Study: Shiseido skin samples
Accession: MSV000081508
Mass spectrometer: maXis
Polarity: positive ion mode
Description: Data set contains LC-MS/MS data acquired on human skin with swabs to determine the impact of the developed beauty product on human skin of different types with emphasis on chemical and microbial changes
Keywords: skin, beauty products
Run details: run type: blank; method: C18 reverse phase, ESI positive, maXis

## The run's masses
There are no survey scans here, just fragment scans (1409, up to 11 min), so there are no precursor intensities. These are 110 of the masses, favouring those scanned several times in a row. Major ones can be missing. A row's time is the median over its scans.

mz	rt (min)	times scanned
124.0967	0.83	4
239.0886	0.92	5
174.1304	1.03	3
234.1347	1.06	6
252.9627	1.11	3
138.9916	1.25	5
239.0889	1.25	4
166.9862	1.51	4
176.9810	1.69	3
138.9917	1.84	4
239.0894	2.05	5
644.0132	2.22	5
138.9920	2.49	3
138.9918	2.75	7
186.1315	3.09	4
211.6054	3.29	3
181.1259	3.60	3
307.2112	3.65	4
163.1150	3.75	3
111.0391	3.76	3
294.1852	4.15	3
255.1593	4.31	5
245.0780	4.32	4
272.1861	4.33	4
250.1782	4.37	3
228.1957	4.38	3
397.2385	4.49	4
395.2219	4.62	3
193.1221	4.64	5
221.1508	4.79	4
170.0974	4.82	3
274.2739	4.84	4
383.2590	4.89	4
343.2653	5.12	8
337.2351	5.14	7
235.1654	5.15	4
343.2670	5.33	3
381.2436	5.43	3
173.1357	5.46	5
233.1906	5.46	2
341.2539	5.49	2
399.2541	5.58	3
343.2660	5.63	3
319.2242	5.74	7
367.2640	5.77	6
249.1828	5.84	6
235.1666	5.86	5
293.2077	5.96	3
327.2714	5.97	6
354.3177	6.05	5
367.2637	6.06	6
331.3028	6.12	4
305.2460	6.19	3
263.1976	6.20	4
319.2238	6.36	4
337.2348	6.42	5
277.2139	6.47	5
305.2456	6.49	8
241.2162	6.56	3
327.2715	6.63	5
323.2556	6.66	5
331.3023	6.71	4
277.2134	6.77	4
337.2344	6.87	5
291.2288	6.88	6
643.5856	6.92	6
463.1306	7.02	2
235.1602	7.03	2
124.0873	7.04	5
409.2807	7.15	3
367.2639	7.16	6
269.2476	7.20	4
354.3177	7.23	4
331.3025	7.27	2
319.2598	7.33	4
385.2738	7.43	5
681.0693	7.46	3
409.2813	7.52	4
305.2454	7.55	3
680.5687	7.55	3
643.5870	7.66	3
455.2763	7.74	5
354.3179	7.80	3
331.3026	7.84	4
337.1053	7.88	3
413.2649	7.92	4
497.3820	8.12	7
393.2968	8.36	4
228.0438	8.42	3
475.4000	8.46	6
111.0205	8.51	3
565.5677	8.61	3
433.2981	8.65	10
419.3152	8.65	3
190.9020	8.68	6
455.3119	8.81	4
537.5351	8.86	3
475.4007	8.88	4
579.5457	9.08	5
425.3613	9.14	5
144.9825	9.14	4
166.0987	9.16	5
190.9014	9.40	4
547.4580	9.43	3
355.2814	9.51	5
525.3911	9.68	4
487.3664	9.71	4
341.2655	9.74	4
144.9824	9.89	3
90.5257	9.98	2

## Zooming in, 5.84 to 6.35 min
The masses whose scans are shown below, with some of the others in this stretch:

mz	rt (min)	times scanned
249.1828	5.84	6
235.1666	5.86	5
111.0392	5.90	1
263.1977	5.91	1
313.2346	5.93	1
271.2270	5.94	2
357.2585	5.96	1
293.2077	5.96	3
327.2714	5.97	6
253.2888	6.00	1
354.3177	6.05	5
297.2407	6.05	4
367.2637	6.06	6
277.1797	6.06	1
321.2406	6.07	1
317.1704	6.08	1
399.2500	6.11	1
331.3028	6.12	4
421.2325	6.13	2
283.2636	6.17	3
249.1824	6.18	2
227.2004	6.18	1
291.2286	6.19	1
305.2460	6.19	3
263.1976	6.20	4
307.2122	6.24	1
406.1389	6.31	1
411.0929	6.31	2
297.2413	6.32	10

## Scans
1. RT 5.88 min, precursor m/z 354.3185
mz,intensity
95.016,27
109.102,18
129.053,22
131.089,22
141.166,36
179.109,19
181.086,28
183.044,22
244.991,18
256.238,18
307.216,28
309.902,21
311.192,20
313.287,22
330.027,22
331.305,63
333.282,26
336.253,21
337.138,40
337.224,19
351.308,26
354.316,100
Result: Fragments with one fitting formula: 141.166 C10H21+, 109.102 C8H13+.

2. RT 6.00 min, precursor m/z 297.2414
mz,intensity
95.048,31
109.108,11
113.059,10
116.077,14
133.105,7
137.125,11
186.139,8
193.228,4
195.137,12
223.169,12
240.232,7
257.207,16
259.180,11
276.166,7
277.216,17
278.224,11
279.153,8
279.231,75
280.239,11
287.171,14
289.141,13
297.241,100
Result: Mass differences fit H2O to 279.231. Candidate ion formulas, none certain: C18H33O3+, score 0.91. If right, neutral C18H32O3, [M+H]+. Under C18H33O3+: assigned product ions: 279.231 C18H31O2+, 223.169 C14H23O2+, 195.137 C12H19O2+, 113.059 C6H9O2+, 95.048 C6H7O+.

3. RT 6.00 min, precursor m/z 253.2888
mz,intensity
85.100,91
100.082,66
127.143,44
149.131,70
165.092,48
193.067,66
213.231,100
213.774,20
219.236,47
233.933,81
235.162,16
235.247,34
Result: Ion formula probably C18H37+. This ion alone may not settle the call.

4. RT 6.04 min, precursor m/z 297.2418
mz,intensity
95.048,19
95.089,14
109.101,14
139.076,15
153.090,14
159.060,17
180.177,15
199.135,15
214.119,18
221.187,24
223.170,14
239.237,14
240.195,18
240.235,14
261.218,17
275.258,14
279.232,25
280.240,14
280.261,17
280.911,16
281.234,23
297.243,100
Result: Ion formula probably C18H33O3+.

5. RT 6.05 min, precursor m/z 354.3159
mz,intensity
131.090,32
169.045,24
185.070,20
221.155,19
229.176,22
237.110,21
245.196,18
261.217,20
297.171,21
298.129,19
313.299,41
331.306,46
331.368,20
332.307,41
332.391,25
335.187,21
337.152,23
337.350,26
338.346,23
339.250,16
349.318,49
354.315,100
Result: Ion formula probably C23H41NNa+. This ion alone may not settle the call. Much of the strong signal is not assigned to this ion.

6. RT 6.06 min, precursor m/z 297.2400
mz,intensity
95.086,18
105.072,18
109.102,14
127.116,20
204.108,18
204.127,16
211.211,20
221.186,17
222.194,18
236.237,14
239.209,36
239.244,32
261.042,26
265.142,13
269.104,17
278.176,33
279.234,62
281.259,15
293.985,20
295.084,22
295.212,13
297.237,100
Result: Fragments with one fitting formula: 109.102 C8H13+, 95.086 C7H11+.

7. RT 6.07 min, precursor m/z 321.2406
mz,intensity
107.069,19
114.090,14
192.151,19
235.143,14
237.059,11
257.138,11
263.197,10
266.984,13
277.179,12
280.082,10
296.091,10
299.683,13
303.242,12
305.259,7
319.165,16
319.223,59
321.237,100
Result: Composition C18H34NaO3+; not identified further. This ion alone may not settle the call.

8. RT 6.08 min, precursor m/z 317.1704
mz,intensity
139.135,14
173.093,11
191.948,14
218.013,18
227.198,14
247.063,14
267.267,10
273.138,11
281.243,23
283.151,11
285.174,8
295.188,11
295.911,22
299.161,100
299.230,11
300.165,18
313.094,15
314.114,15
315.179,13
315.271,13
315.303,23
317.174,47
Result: Mass differences fit H2O to 299.161. Candidate ion formulas, none certain: C14H25N2O6+, score 0.22.

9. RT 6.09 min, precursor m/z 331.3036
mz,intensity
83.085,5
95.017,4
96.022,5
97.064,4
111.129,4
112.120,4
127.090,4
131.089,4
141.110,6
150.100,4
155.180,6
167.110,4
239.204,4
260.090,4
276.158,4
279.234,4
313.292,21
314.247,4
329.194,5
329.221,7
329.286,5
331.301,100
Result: Mass differences fit H2O to 313.292. Fragments with one fitting formula: 155.180 C11H23+, 83.085 C6H11+.

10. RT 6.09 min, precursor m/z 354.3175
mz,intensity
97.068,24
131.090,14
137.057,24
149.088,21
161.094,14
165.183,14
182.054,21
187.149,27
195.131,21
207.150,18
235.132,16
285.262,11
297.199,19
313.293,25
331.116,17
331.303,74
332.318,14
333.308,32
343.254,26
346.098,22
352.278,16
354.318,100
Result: Ion formula probably C23H41NNa+. This ion alone may not settle the call. Much of the strong signal is not assigned to this ion.

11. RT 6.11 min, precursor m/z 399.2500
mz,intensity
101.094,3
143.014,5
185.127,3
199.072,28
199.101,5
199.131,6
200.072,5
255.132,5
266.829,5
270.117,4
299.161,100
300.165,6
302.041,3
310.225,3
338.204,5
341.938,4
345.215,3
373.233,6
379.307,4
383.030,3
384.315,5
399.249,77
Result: Likely Tri(butoxyethyl)phosphate, CCCCOCCOP(=O)(OCCOCCCC)OCCOCCCC or a close isomer (C18H39O7P, [M+H]+). Likely class: Organic phosphoric acids and derivatives.
Structure candidates for C18H39O7P [M+H]+, most likely first: Tri(butoxyethyl)phosphate, CCCCOCCOP(=O)(OCCOCCCC)OCCOCCCC, p=0.59 | tris[1-(2-methylpropoxy)ethyl] phosphate, CC(C)COC(C)OP(=O)(OC(C)OCC(C)C)OC(C)OCC(C)C, p=0.07 | none of these, p=0.34
Peak formulas, by exact mass: 199.072: C6H16O5P+ | 199.131: C11H19O3+ | 299.161: C12H28O6P+ | 373.233: C16H38O7P+ (C2H2 lost) | 399.249: C18H40O7P+ precursor

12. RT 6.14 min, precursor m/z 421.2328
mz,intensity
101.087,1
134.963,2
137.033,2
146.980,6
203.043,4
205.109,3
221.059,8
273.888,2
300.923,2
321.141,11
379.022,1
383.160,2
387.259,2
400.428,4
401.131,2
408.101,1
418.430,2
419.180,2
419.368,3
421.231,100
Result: Elutes with scan 11, and the two masses fit one molecule, C18H39O7P, as [M+H]+ there and [M+Na]+ here. Likely Tri(butoxyethyl)phosphate, CCCCOCCOP(=O)(OCCOCCCC)OCCOCCCC (C18H39O7P, [M+Na]+).

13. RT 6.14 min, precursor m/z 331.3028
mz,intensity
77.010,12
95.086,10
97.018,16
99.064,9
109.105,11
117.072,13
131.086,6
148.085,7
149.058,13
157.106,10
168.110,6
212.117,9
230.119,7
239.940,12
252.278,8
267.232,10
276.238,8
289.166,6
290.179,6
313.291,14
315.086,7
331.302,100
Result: Mass differences fit H2O to 313.291. Fragments with one fitting formula: 95.086 C7H11+.

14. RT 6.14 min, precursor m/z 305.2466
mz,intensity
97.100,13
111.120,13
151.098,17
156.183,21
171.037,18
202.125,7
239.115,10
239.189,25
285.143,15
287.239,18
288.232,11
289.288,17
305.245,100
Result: Ion formula probably C18H34NaO2+. This ion alone may not settle the call.

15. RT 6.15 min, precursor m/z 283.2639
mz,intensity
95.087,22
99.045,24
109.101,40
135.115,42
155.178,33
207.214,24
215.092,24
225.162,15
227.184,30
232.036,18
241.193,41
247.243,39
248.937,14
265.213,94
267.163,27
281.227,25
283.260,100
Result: Composition C18H35O2+; not identified further. A better scan would help confirm this. Much of the strong signal is not assigned to this ion.

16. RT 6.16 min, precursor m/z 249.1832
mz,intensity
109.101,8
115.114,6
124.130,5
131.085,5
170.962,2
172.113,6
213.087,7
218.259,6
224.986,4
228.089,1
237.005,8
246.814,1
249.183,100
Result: Ion formula probably C14H26NaO2+. This ion alone may not settle the call.

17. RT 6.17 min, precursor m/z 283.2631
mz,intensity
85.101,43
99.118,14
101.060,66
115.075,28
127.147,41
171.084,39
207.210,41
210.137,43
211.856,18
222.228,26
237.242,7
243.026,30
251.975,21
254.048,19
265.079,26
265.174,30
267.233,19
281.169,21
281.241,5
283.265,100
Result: Ion formula probably C18H35O2+.

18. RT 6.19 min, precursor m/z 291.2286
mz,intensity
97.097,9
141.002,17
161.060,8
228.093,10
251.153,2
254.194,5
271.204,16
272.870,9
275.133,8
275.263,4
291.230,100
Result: Ion formula probably C17H32NaO2+. This ion alone may not settle the call.

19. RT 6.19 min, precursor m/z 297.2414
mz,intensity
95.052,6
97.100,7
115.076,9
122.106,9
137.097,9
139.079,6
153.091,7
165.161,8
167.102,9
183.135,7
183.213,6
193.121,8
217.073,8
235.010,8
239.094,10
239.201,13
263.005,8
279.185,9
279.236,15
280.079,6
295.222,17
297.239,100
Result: Ion formula probably C18H33O3+. A better scan would help confirm this.

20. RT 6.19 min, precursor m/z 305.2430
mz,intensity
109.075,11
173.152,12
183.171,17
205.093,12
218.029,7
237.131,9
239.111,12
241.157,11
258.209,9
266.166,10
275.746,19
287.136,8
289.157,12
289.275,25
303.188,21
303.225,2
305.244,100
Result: Ion formula probably C18H34NaO2+. This ion alone may not settle the call.

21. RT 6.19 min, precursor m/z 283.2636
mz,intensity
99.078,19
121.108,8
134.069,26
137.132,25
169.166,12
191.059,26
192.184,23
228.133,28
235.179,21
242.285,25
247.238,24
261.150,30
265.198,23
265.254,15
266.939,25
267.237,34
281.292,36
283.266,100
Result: Ion formula probably C18H35O2+. A better scan would help confirm this. Much of the strong signal is not assigned to this ion.

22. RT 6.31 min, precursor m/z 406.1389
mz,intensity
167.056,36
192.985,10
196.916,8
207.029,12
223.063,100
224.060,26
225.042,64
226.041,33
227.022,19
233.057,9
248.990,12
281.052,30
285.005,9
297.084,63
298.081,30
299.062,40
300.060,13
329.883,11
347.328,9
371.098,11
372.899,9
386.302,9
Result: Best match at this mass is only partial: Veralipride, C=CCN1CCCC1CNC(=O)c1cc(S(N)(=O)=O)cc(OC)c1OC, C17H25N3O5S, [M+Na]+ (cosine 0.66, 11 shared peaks).

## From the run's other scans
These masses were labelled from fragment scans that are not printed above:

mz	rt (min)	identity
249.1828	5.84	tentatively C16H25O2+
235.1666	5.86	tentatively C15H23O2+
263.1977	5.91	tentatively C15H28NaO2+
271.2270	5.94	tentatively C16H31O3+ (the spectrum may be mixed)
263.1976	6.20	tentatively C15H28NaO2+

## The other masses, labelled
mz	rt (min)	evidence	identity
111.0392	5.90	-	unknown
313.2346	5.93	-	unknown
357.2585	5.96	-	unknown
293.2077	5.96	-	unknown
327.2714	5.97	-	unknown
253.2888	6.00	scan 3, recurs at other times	tentatively C18H37+ (perhaps background, or a peak's tail)
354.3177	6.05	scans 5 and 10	tentatively C23H41NNa+ (the spectrum may be mixed)
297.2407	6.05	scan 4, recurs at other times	tentatively C18H33O3+ (perhaps background, or a peak's tail)
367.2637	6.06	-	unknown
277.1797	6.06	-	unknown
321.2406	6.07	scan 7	probably C18H34NaO3+
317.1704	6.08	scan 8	unknown
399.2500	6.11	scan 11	likely Tri(butoxyethyl)phosphate or an isomer, C18H39O7P [M+H]+, usually a lab contaminant
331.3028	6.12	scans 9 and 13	unknown
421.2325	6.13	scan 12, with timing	probably [M+Na]+ of the molecule that gives 399.2500 (likely Tri(butoxyethyl)phosphate or an isomer), usually a lab contaminant
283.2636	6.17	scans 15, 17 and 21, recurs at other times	probably C18H35O2+ (the spectrum may be mixed) (perhaps background, or a peak's tail)
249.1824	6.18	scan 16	tentatively C14H26NaO2+
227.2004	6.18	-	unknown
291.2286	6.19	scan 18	tentatively C17H32NaO2+
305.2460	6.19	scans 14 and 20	tentatively C18H34NaO2+
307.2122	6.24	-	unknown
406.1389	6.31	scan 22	unknown
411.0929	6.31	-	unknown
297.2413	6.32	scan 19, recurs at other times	tentatively C18H33O3+ (perhaps background, or a peak's tail)

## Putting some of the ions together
- At 6.11 min, 2 masses probably come from one molecule, likely Tri(butoxyethyl)phosphate or an isomer (C18H39O7P), usually a lab contaminant: 399.2500 [M+H]+ and 421.2325 [M+Na]+.